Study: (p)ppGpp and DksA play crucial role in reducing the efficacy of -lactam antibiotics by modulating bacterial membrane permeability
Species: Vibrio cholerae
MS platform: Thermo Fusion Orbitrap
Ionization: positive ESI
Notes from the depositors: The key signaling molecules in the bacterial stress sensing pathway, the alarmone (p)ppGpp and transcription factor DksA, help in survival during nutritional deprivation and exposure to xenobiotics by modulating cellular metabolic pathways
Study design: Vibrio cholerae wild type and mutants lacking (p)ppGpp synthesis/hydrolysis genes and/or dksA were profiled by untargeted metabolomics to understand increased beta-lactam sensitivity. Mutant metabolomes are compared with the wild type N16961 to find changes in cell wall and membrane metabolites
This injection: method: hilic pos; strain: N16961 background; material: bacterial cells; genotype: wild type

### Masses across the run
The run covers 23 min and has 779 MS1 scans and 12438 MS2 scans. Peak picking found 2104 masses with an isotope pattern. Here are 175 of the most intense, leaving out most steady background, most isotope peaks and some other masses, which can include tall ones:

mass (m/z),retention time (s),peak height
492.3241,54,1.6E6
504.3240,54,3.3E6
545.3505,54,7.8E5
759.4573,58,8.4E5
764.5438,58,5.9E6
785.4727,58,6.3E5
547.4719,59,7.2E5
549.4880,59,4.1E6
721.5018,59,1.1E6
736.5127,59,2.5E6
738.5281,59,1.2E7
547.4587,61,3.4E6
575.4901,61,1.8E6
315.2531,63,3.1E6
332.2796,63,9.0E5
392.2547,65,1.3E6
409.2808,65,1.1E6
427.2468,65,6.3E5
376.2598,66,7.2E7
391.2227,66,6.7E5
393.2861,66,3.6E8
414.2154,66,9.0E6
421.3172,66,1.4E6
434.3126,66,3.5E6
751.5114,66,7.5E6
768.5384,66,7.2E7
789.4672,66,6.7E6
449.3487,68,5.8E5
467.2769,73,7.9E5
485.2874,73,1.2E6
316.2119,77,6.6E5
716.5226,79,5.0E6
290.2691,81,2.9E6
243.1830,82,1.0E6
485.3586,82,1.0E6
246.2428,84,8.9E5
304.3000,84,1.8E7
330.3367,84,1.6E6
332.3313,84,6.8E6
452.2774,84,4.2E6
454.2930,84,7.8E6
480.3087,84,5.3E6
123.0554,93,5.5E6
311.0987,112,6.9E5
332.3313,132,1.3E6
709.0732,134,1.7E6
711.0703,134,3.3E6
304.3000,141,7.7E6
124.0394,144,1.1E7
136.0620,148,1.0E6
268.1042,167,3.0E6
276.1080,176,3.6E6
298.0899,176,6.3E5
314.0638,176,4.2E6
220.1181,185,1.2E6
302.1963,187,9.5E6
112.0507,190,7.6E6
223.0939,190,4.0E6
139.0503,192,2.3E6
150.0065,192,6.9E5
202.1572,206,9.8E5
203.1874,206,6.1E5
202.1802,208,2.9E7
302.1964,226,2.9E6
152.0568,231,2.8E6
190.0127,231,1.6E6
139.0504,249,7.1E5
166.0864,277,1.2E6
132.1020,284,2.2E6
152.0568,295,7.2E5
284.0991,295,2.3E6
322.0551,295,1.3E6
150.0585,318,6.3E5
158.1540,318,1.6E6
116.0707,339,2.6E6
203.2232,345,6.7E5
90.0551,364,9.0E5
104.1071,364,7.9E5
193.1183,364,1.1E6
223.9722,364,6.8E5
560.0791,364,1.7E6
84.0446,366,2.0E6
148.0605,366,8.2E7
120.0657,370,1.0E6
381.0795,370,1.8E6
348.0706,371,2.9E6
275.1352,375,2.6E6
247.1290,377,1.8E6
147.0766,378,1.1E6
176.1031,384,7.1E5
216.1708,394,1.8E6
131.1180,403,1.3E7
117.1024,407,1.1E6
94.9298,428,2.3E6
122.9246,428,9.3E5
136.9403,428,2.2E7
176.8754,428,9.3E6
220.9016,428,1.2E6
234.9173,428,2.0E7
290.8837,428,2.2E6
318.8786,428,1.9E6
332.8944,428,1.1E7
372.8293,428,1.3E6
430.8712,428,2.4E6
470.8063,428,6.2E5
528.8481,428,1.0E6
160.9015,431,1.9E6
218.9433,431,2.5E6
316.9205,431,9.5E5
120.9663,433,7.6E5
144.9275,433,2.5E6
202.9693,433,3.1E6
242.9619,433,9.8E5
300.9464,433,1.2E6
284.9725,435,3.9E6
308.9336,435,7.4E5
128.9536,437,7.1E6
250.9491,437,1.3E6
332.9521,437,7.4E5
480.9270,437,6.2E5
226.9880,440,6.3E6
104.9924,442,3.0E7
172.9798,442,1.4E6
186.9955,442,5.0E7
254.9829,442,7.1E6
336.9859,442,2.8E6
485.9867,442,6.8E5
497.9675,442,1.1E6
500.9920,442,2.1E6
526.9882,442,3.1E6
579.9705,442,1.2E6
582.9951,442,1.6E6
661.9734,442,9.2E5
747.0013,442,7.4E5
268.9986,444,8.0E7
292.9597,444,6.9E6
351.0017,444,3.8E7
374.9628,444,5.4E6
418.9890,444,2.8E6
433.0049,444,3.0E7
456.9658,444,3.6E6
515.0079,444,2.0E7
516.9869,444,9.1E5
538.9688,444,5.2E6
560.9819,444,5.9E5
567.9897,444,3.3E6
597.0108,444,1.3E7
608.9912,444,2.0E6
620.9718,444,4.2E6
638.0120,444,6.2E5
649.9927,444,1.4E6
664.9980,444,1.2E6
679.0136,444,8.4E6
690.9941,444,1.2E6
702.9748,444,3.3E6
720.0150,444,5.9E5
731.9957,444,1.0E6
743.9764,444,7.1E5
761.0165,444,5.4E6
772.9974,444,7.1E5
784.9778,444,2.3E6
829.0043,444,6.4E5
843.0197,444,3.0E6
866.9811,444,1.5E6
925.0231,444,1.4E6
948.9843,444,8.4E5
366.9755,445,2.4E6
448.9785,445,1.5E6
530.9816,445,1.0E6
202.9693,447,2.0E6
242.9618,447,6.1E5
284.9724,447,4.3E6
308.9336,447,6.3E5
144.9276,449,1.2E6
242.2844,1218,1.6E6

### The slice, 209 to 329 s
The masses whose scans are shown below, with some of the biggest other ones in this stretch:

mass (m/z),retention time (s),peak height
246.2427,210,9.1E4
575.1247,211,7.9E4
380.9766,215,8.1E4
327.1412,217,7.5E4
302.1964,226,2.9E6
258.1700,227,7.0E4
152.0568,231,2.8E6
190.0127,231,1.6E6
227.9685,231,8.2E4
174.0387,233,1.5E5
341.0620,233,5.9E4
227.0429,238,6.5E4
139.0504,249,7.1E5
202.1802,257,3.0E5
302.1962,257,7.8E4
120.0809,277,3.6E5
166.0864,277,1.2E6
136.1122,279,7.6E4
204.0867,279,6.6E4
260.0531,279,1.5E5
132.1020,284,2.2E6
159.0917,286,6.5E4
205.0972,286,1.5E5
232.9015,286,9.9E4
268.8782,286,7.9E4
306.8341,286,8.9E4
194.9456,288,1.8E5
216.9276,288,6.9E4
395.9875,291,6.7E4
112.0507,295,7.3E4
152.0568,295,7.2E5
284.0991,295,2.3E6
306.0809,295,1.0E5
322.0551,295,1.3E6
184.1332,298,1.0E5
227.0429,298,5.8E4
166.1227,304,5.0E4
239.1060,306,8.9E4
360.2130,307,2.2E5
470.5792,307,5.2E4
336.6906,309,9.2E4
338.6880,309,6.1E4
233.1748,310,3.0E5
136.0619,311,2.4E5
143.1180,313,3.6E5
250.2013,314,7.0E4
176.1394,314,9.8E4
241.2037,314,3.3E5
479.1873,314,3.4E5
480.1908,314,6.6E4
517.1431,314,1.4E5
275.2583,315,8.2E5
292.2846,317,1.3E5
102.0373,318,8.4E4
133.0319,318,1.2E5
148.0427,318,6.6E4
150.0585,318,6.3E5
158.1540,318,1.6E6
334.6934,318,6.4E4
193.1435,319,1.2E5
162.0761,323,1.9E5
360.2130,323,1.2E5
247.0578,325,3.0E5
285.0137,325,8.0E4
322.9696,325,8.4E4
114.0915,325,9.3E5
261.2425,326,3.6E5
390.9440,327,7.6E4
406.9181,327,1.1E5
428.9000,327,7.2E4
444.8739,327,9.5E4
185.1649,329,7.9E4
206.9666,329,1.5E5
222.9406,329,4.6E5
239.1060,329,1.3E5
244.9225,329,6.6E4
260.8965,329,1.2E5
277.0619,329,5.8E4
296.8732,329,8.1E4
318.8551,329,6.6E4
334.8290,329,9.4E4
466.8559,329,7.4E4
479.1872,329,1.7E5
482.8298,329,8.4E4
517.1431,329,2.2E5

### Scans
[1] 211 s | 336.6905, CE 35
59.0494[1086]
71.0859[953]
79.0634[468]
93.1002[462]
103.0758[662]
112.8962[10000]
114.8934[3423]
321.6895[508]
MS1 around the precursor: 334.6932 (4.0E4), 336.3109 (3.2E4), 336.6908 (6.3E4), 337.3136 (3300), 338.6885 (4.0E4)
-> Likely inorganic or metal-containing ion.

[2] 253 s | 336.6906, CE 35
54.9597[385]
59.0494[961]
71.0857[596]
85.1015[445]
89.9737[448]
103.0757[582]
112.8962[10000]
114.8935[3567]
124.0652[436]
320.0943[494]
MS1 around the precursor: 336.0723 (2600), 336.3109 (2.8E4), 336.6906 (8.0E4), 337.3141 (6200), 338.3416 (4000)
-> Likely inorganic or metal-containing ion.

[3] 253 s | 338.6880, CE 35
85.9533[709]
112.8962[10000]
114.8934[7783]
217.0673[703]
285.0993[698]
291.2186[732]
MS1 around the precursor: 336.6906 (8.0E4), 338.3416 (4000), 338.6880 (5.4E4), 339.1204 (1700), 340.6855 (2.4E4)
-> Likely inorganic or metal-containing ion.

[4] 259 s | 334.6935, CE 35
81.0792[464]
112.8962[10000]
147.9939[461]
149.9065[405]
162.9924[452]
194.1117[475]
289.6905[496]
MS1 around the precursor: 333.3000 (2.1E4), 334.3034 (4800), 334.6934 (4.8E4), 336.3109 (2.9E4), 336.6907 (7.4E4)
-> Likely inorganic or metal-containing ion.

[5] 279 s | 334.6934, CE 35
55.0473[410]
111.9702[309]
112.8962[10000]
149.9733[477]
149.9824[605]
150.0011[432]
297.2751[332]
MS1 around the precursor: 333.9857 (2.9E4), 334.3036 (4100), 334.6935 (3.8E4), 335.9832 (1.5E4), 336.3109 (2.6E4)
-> Likely inorganic or metal-containing ion.

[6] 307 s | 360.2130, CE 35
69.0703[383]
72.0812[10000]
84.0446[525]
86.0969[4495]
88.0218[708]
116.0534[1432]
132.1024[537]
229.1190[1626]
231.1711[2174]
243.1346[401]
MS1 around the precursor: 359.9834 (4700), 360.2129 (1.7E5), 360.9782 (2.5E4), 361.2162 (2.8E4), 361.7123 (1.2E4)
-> Ion C16H30N3O6+, likely [M+H]+ of C16H29N3O6; structure open. Class: Carboxylic acids and derivatives.
Assigned peaks: 72.0812: C4H10N+ | 84.0446: C4H6NO+ | 86.0969: C5H12N+ | 132.1024: C6H14NO2+ | 229.1190: C10H17N2O4+ | 231.1711: C11H23N2O3+ | 243.1346: C11H19N2O4+

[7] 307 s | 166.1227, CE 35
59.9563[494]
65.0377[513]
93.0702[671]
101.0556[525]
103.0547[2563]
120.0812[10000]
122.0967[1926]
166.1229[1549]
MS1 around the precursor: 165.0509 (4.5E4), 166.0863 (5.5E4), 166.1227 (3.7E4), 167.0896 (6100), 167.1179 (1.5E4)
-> Ion formula C10H16NO+; adduct and structure open.
Assigned peaks: 93.0702: C7H9+ (C3H7NO lost) | 103.0547: C8H7+ | 120.0812: C8H10N+ (C2H6O lost) | 122.0967: C8H12N+ (C2H4O lost) | 166.1229: C10H16NO+ precursor

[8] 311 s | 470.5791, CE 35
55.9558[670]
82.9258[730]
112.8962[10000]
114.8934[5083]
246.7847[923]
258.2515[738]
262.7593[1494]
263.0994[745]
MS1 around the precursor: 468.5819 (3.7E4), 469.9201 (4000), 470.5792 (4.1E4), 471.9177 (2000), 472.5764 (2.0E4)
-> Likely inorganic or metal-containing ion.

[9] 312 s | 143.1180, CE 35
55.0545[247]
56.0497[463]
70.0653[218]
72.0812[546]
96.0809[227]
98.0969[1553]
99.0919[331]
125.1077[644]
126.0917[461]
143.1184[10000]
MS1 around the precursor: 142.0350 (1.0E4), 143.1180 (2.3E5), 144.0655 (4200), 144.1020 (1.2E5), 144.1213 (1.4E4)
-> Ion C7H15N2O+, likely [M+H]+ of C7H14N2O; structure open.
Assigned peaks: 55.0545: C4H7+ (C3H8N2O lost) | 56.0497: C3H6N+ (C4H9NO lost) | 70.0653: C4H8N+ (C3H7NO lost) | 72.0812: C4H10N+ (C3H5NO lost) | 96.0809: C6H10N+ (CH5NO lost) | 98.0969: C6H12N+ (CH3NO lost) | 99.0919: C5H11N2+ (C2H4O lost) | 125.1077: C7H13N2+ (H2O lost) | 126.0917: C7H12NO+ (NH3 lost) | 143.1184: C7H15N2O+ precursor

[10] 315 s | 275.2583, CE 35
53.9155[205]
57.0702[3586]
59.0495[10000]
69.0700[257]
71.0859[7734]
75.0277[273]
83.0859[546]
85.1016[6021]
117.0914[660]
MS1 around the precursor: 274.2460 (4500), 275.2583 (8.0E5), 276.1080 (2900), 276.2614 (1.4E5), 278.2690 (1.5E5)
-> Ion C16H35O3+, likely [M+H]+ of C16H34O3; structure open.
Structure candidates for C16H34O3 [M+H]+, most likely first: 0.11 1-(1-decoxypropan-2-yloxy)propan-2-ol, CCCCCCCCCCOCC(C)OCC(C)O | 0.08 CC(C)CCCC(C)CCOCC(C)OCC(C)O (in silico) | 0.81 none of these
Assigned peaks: 57.0702: C4H9+ | 59.0495: C3H7O+ | 71.0859: C5H11+ | 83.0859: C6H11+ | 85.1016: C6H13+ | 117.0914: C6H13O2+

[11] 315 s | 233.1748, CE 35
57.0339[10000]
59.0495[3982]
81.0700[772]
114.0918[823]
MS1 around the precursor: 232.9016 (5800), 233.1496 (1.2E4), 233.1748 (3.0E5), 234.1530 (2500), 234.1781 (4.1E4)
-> Ion formula C12H25O4+; adduct and structure open.
Structure candidates, most likely first: 0.05 C=CCOCC(C)OCC(C)OCC(C)O as [M+H]+ | 0.05 Tetrapropylene glycol, CC(O)COC(C)COC(C)COC(C)CO as [M+H-H2O]+ | 0.90 none of these
Assigned peaks: 57.0339: C3H5O+ | 59.0495: C3H7O+ | 81.0700: C6H9+

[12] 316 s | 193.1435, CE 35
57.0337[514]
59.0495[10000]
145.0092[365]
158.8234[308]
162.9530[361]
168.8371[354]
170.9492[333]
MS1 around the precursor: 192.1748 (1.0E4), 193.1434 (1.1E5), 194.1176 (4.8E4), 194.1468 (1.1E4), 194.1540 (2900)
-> Ion formula C9H21O4+; adduct and structure open.
Structure candidates for C9H20O4 [M+H]+, most likely first: 0.26 2-[2-(2-hydroxypropoxy)propoxy]propan-1-ol, CC(O)COC(C)COC(C)CO | 0.04 CC(CO)OCCCOCCCO (in silico) | 0.03 CCOCCC(OCC)OCCO (in silico) | 0.67 none of these
Assigned peaks: 57.0337: C3H5O+ | 59.0495: C3H7O+

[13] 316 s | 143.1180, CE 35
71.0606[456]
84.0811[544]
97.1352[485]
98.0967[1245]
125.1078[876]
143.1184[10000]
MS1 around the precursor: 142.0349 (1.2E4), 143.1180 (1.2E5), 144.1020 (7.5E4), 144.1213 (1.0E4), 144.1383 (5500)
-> Ion formula C7H15N2O+; adduct and structure open. Class: Carboxylic acids and derivatives.
Assigned peaks: 71.0606: C3H7N2+ (C4H8O lost) | 84.0811: C5H10N+ (C2H5NO lost) | 98.0967: C6H12N+ (CH3NO lost) | 125.1078: C7H13N2+ (H2O lost) | 143.1184: C7H15N2O+ precursor

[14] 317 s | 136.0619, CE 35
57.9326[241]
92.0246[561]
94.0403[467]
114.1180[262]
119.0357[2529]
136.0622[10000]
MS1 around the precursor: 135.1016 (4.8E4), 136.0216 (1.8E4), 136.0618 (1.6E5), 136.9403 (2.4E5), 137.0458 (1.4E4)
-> Ion formula C5H6N5+; adduct and structure open.
Assigned peaks: 92.0246: C4H2N3+ (CH4N2 lost) | 94.0403: C4H4N3+ (CH2N2 lost) | 119.0357: C5H3N4+ (NH3 lost) | 136.0622: C5H6N5+ precursor

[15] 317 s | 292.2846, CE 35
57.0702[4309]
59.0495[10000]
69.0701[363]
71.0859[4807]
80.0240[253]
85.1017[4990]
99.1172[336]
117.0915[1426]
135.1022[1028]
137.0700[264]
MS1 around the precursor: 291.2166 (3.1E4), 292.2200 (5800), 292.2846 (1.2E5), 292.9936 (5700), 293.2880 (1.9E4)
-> Ion C16H38NO3+, likely [M+NH4]+ of C16H34O3; structure open.
Assigned peaks: 57.0702: C4H9+ | 59.0495: C3H7O+ | 71.0859: C5H11+ | 85.1017: C6H13+ | 117.0915: C6H13O2+ | 135.1022: C6H15O3+

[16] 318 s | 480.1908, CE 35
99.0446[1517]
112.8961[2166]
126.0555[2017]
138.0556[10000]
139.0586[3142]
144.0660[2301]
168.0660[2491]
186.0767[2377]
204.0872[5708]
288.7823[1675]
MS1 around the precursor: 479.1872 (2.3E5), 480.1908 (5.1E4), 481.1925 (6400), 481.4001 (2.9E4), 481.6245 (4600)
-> Likely (NAG)(NAM)-None, CC(=O)NC1C(OC2C(CO)OC(O)C(NC(C)=O)C2OC(C)C(=O)O)OC(CO)C(O)C1O or a close isomer (C19H32N2O13, [M+H-H2O]+). Class: Organooxygen compounds. The selected precursor is its M+1 isotope peak.

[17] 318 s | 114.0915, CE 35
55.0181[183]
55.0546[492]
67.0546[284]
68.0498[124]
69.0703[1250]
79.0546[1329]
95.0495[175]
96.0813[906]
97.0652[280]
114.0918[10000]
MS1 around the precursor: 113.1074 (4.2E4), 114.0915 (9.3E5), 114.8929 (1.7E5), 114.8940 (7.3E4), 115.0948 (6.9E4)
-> Ion formula C6H12NO+; adduct and structure open.
Assigned peaks: 55.0181: C3H3O+ (C3H9N lost) | 55.0546: C4H7+ (C2H5NO lost) | 67.0546: C5H7+ (CH5NO lost) | 68.0498: C4H6N+ (C2H6O lost) | 69.0703: C5H9+ (CH3NO lost) | 79.0546: C6H7+ (H2O + NH3 lost) | 96.0813: C6H10N+ (H2O lost) | 97.0652: C6H9O+ (NH3 lost) | 114.0918: C6H12NO+ precursor

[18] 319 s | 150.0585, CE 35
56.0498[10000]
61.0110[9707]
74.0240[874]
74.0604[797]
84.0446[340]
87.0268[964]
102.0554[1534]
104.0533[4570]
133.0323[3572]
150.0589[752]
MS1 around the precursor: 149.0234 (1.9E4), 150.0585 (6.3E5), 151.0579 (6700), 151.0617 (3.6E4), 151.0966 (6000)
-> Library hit: Methionine; C5H11NO2S; [M+H]+; CSCCC(N)C(=O)O. Class: Organic acids and derivatives > Carboxylic acids and derivatives.
Assigned peaks: 56.0498: C3H6N+ (C2H6O2S lost) | 61.0110: C2H5S+ (C3H7NO2 lost) | 74.0240: C2H4NO2+ (C3H8S lost) | 74.0604: C3H8NO+ (C2H4OS lost) | 84.0446: C4H6NO+ | 87.0268: C4H7S+ (CH5NO2 lost) | 102.0554: C4H8NO2+ (CH4S lost) | 104.0533: C4H10NS+ (CH2O2 lost) | 133.0323: C5H9O2S+ (NH3 lost) | 150.0589: C5H12NO2S+ precursor

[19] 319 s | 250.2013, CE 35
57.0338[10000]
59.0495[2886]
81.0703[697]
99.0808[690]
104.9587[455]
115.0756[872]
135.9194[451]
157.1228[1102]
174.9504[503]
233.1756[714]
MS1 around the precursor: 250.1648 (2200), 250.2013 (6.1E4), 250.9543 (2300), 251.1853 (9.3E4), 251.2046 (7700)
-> Best ion formula, uncertain: C12H28NO4+.
Assigned peaks: 57.0338: C3H5O+ | 59.0495: C3H7O+ | 81.0703: C6H9+ | 99.0808: C6H11O+ | 115.0756: C6H11O2+ | 157.1228: C9H17O2+ | 233.1756: C12H25O4+ (NH3 lost)

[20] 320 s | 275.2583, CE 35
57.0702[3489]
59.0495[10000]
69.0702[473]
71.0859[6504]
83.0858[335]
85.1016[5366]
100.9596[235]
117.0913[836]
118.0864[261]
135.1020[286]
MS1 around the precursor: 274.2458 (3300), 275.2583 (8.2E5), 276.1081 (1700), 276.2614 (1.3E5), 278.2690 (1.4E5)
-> Ion C16H35O3+, likely [M+H]+ of C16H34O3; structure open.
Structure candidates for C16H34O3 [M+H]+, most likely first: 0.11 1-(1-decoxypropan-2-yloxy)propan-2-ol, CCCCCCCCCCOCC(C)OCC(C)O | 0.08 CC(C)CCCC(C)CCOCC(C)OCC(C)O (in silico) | 0.81 none of these
Assigned peaks: 57.0702: C4H9+ | 59.0495: C3H7O+ | 69.0702: C5H9+ | 71.0859: C5H11+ | 85.1016: C6H13+ | 117.0913: C6H13O2+

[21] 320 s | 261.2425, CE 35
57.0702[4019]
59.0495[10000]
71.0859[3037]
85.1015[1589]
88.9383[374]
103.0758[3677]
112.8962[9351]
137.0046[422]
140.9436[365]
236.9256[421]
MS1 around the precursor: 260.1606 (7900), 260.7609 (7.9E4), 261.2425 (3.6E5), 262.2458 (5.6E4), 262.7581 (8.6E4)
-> Ion C15H33O3+, likely [M+H]+ of C15H32O3; structure open. Class: Organooxygen compounds.
Structure candidates for C15H32O3 [M+H]+, most likely first: 0.45 1-[2-(2-methoxyethoxy)ethoxy]decane, CCCCCCCCCCOCCOCCOC | 0.55 none of these
Assigned peaks: 57.0702: C4H9+ | 59.0495: C3H7O+ | 71.0859: C5H11+ | 85.1015: C6H13+ | 103.0758: C5H11O2+

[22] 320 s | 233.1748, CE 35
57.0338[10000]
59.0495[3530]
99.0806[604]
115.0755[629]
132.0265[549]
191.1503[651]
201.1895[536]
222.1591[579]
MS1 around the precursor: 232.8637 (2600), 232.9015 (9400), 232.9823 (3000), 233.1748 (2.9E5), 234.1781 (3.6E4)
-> Ion formula C12H25O4+; adduct and structure open.
Structure candidates, most likely first: 0.15 C=CCOCC(C)OCC(C)OCC(C)O as [M+H]+ | 0.05 Tetrapropylene glycol, CC(O)COC(C)COC(C)COC(C)CO as [M+H-H2O]+ | 0.80 none of these
Assigned peaks: 57.0338: C3H5O+ | 59.0495: C3H7O+ | 99.0806: C6H11O+ | 115.0755: C6H11O2+

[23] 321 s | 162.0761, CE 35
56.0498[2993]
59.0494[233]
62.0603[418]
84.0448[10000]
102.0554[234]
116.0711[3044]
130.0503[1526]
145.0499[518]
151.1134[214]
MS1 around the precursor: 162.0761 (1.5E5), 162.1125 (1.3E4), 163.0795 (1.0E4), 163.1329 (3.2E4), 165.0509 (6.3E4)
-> C6H11NO4, seen as [M+H]+. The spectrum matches Glutamic acid gamma methyl ester, COC(=O)CCC(N)C(=O)O (MSI level 2).
Assigned peaks: 56.0498: C3H6N+ | 84.0448: C4H6NO+ (C2H6O3 lost) | 102.0554: C4H8NO2+ (piece *CCC(N)C(=O)O) | 116.0711: C5H10NO2+ (CH2O2 lost) | 130.0503: C5H8NO3+ (CH4O lost) | 145.0499: C6H9O4+ (NH3 lost)

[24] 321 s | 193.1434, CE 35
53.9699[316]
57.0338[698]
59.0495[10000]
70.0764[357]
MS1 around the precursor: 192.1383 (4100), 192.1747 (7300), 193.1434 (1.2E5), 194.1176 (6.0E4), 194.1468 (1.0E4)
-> Ion formula C9H21O4+; adduct and structure open.
Assigned peaks: 57.0338: C3H5O+ | 59.0495: C3H7O+

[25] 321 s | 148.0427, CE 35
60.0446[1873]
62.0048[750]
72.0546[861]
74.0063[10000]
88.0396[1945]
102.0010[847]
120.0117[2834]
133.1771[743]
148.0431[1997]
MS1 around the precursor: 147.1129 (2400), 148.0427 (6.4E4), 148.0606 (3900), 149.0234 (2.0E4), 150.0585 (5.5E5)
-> Ion formula C5H10NO2S+; adduct and structure open. Class: Carboxylic acids and derivatives.
Assigned peaks: 60.0446: C2H6NO+ (C3H4OS lost) | 74.0063: C2H4NS+ (C3H6O2 lost) | 88.0396: C3H6NO2+ (C2H4S lost) | 102.0010: C3H4NOS+ (C2H6O lost) | 120.0117: C3H6NO2S+ (C2H4 lost) | 148.0431: C5H10NO2S+ precursor

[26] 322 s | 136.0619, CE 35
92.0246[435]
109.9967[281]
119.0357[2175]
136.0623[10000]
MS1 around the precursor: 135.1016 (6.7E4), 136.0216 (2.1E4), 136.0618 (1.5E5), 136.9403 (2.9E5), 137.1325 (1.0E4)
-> Ion formula C5H6N5+; adduct and structure open.
Assigned peaks: 92.0246: C4H2N3+ (CH4N2 lost) | 119.0357: C5H3N4+ (NH3 lost) | 136.0623: C5H6N5+ precursor

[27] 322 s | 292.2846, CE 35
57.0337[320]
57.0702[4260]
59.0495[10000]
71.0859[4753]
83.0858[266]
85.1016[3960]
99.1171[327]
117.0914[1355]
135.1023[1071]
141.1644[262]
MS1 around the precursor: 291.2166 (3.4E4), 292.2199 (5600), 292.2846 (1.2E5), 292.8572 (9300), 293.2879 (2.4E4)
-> Ion C16H38NO3+, likely [M+NH4]+ of C16H34O3; structure open.
Assigned peaks: 57.0702: C4H9+ | 59.0495: C3H7O+ | 71.0859: C5H11+ | 85.1016: C6H13+ | 117.0914: C6H13O2+ | 135.1023: C6H15O3+

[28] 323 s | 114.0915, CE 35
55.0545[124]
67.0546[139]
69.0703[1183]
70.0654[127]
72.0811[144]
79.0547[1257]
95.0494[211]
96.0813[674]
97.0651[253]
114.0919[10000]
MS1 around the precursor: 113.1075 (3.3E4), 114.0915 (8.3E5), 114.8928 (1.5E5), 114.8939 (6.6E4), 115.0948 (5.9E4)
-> Ion formula C6H12NO+; adduct and structure open.
Assigned peaks: 55.0545: C4H7+ (C2H5NO lost) | 67.0546: C5H7+ (CH5NO lost) | 69.0703: C5H9+ (CH3NO lost) | 70.0654: C4H8N+ (C2H4O lost) | 72.0811: C4H10N+ (C2H2O lost) | 79.0547: C6H7+ (H2O + NH3 lost) | 96.0813: C6H10N+ (H2O lost) | 97.0651: C6H9O+ (NH3 lost) | 114.0919: C6H12NO+ precursor

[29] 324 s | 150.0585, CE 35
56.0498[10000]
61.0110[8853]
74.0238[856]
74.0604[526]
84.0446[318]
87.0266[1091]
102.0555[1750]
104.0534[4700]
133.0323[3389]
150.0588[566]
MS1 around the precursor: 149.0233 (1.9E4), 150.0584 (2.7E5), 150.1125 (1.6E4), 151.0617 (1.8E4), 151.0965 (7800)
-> Putatively Methionine (C5H11NO2S, [M+H]+): CSCCC(N)C(=O)O.
Assigned peaks: 56.0498: C3H6N+ (C2H6O2S lost) | 61.0110: C2H5S+ (C3H7NO2 lost) | 74.0238: C2H4NO2+ (C3H8S lost) | 74.0604: C3H8NO+ (C2H4OS lost) | 84.0446: C4H6NO+ | 87.0266: C4H7S+ (CH5NO2 lost) | 102.0555: C4H8NO2+ (CH4S lost) | 104.0534: C4H10NS+ (CH2O2 lost) | 133.0323: C5H9O2S+ (NH3 lost) | 150.0588: C5H12NO2S+ precursor

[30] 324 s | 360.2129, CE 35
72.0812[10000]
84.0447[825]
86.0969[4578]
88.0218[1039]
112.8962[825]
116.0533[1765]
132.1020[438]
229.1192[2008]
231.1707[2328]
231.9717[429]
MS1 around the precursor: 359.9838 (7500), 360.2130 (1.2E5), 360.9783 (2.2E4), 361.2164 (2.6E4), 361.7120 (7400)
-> Ion C16H30N3O6+, likely [M+H]+ of C16H29N3O6; structure open. Class: Carboxylic acids and derivatives.
Assigned peaks: 72.0812: C4H10N+ | 84.0447: C4H6NO+ | 86.0969: C5H12N+ | 132.1020: C6H14NO2+ | 229.1192: C10H17N2O4+ | 231.1707: C11H23N2O3+

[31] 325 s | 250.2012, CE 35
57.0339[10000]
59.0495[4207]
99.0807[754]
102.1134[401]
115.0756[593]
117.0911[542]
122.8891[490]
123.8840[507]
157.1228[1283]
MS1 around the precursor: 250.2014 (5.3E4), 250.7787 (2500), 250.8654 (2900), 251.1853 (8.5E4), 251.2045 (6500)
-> Best ion formula, uncertain: C12H28NO4+.
Assigned peaks: 57.0339: C3H5O+ | 59.0495: C3H7O+ | 99.0807: C6H11O+ | 115.0756: C6H11O2+ | 117.0911: C6H13O2+ | 157.1228: C9H17O2+

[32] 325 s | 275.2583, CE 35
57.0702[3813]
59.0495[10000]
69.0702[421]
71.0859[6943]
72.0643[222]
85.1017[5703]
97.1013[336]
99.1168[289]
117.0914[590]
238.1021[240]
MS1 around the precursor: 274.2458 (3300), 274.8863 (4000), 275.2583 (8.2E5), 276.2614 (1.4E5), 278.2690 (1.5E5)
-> Ion C16H35O3+, likely [M+H]+ of C16H34O3; structure open.
Structure candidates for C16H34O3 [M+H]+, most likely first: 0.11 1-(1-decoxypropan-2-yloxy)propan-2-ol, CCCCCCCCCCOCC(C)OCC(C)O | 0.08 CC(C)CCCC(C)CCOCC(C)OCC(C)O (in silico) | 0.81 none of these
Assigned peaks: 57.0702: C4H9+ | 59.0495: C3H7O+ | 69.0702: C5H9+ | 71.0859: C5H11+ | 85.1017: C6H13+ | 117.0914: C6H13O2+

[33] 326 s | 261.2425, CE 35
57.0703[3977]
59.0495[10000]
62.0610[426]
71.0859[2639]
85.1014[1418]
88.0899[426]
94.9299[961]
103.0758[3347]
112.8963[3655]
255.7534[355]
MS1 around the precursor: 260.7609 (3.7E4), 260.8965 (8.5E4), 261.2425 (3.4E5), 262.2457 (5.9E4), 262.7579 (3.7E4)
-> Ion C15H33O3+, likely [M+H]+ of C15H32O3; structure open. Class: Organooxygen compounds.
Structure candidates for C15H32O3 [M+H]+, most likely first: 0.45 1-[2-(2-methoxyethoxy)ethoxy]decane, CCCCCCCCCCOCCOCCOC | 0.55 none of these
Assigned peaks: 57.0703: C4H9+ | 59.0495: C3H7O+ | 71.0859: C5H11+ | 85.1014: C6H13+ | 103.0758: C5H11O2+

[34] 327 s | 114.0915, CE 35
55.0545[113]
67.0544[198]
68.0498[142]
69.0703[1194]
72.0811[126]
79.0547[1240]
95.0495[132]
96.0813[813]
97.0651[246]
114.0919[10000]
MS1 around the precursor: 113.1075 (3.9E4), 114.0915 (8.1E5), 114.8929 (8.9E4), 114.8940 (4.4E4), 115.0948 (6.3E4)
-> Ion formula C6H12NO+; adduct and structure open.
Assigned peaks: 55.0545: C4H7+ (C2H5NO lost) | 67.0544: C5H7+ (CH5NO lost) | 68.0498: C4H6N+ (C2H6O lost) | 69.0703: C5H9+ (CH3NO lost) | 72.0811: C4H10N+ (C2H2O lost) | 79.0547: C6H7+ (H2O + NH3 lost) | 96.0813: C6H10N+ (H2O lost) | 97.0651: C6H9O+ (NH3 lost) | 114.0919: C6H12NO+ precursor

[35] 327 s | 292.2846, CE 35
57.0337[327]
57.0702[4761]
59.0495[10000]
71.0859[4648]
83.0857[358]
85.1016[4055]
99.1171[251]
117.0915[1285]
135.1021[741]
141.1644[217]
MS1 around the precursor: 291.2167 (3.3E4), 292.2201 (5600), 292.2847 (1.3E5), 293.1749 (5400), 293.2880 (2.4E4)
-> Ion C16H38NO3+, likely [M+NH4]+ of C16H34O3; structure open.
Assigned peaks: 57.0702: C4H9+ | 59.0495: C3H7O+ | 71.0859: C5H11+ | 85.1016: C6H13+ | 117.0915: C6H13O2+ | 135.1021: C6H15O3+

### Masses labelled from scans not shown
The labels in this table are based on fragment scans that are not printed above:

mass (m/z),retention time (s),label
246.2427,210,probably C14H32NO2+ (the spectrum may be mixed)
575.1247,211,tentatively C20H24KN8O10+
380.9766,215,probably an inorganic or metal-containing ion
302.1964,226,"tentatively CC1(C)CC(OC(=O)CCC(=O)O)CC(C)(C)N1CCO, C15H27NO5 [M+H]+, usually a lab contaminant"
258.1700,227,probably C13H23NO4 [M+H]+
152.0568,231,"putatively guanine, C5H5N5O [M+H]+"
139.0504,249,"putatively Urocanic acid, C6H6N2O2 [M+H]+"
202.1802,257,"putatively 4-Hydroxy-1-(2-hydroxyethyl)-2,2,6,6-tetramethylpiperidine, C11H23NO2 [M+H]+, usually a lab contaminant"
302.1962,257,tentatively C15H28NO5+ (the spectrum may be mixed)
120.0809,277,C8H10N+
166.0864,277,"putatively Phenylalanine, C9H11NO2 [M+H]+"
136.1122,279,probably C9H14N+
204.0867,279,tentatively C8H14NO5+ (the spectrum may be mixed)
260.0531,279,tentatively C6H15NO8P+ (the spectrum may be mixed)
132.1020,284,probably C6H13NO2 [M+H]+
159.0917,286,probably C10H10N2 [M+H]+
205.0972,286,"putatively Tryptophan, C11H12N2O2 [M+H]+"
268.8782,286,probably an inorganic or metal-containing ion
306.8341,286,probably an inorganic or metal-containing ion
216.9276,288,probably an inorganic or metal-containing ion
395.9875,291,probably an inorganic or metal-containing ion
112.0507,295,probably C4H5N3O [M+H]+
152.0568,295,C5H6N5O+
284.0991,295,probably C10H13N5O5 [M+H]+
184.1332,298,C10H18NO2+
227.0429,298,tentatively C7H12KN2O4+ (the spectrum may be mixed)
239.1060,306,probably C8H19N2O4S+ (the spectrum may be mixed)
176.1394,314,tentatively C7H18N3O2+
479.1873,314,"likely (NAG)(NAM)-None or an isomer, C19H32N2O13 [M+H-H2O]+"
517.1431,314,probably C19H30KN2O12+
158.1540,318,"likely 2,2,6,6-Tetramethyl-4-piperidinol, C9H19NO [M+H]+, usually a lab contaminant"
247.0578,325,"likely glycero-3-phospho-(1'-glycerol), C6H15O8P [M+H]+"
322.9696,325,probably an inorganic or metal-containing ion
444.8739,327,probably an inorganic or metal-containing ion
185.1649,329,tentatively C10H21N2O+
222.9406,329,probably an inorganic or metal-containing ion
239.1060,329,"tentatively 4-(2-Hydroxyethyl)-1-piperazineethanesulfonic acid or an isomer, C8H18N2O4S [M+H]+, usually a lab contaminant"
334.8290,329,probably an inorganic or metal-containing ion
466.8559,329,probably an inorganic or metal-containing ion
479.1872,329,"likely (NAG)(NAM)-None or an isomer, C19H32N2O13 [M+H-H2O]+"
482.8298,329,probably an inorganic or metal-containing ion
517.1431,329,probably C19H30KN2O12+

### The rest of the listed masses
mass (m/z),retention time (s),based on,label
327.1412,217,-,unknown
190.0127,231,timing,probably [M+K]+ of the molecule that gives 152.0568 (putatively guanine)
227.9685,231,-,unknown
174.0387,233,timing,probably [M+Na]+ of the molecule that gives 152.0568 (putatively guanine)
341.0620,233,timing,probably [2M+K]+ of the molecule that gives 152.0568 (putatively guanine)
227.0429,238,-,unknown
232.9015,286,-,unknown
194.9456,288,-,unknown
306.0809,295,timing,probably [M+Na]+ of the molecule that gives 284.0991 (C10H13N5O5)
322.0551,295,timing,probably [M+K]+ of the molecule that gives 284.0991 (C10H13N5O5)
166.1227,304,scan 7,C10H16NO+
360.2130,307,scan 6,probably C16H29N3O6 [M+H]+
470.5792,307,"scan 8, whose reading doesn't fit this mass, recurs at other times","unknown (perhaps background, or a peak's tail)"
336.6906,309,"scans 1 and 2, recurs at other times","probably an inorganic or metal-containing ion (perhaps background, or a peak's tail)"
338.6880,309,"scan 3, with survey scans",probably an isotope peak of 336.6906
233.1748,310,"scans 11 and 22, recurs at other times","C12H25O4+ (perhaps background, or a peak's tail)"
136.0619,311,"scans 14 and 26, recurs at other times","C5H6N5+ (perhaps background, or a peak's tail)"
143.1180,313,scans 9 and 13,probably C7H14N2O [M+H]+
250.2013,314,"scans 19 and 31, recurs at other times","tentatively C12H28NO4+ (perhaps background, or a peak's tail)"
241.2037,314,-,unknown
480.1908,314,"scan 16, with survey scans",probably an isotope peak of 479.1873
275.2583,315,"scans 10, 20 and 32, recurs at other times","probably C16H34O3 [M+H]+ (perhaps background, or a peak's tail)"
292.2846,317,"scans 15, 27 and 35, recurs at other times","probably C16H34O3 [M+NH4]+ (perhaps background, or a peak's tail)"
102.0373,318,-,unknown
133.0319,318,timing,probably [M+H-NH3]+ of the molecule that gives 150.0585 (putatively Methionine)
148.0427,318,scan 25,C5H10NO2S+
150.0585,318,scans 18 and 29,"putatively Methionine, C5H11NO2S [M+H]+"
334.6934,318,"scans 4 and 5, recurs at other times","probably an inorganic or metal-containing ion (perhaps background, or a peak's tail)"
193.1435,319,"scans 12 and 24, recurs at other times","C9H21O4+ (perhaps background, or a peak's tail)"
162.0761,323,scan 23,"putatively Glutamic acid gamma methyl ester, C6H11NO4 [M+H]+"
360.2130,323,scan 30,probably C16H29N3O6 [M+H]+
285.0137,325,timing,probably [M+K]+ of the molecule that gives 247.0578 (likely glycero-3-phospho-(1'-glycerol))
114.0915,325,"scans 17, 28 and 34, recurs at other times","C6H12NO+ (perhaps background, or a peak's tail)"
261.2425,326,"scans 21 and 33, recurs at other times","probably C15H32O3 [M+H]+ (perhaps background, or a peak's tail)"
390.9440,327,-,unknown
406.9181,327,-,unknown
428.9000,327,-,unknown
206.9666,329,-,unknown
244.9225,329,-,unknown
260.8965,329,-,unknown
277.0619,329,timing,"probably [M+K]+ of the molecule that gives 239.1060 (C8H18N2O4S), usually a lab contaminant"
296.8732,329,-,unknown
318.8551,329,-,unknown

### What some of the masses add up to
- At 231 s, 4 masses probably come from one molecule, putatively guanine (C5H5N5O): 152.0568 [M+H]+, 174.0387 [M+Na]+, 190.0127 [M+K]+ and 341.0620 [2M+K]+.
- At 295 s, 3 masses probably come from one molecule, C10H13N5O5: 284.0991 [M+H]+, 306.0809 [M+Na]+ and 322.0551 [M+K]+.
- At 318 s, 2 masses probably come from one molecule, putatively Methionine (C5H11NO2S): 150.0585 [M+H]+ and 133.0319 [M+H-NH3]+.
- At 325 s, 2 masses probably come from one molecule, likely glycero-3-phospho-(1'-glycerol) (C6H15O8P): 247.0578 [M+H]+ and 285.0137 [M+K]+.
- At 329 s, 2 masses probably come from one molecule, tentatively 4-(2-Hydroxyethyl)-1-piperazineethanesulfonic acid or an isomer (C8H18N2O4S), usually a lab contaminant: 239.1060 [M+H]+ and 277.0619 [M+K]+.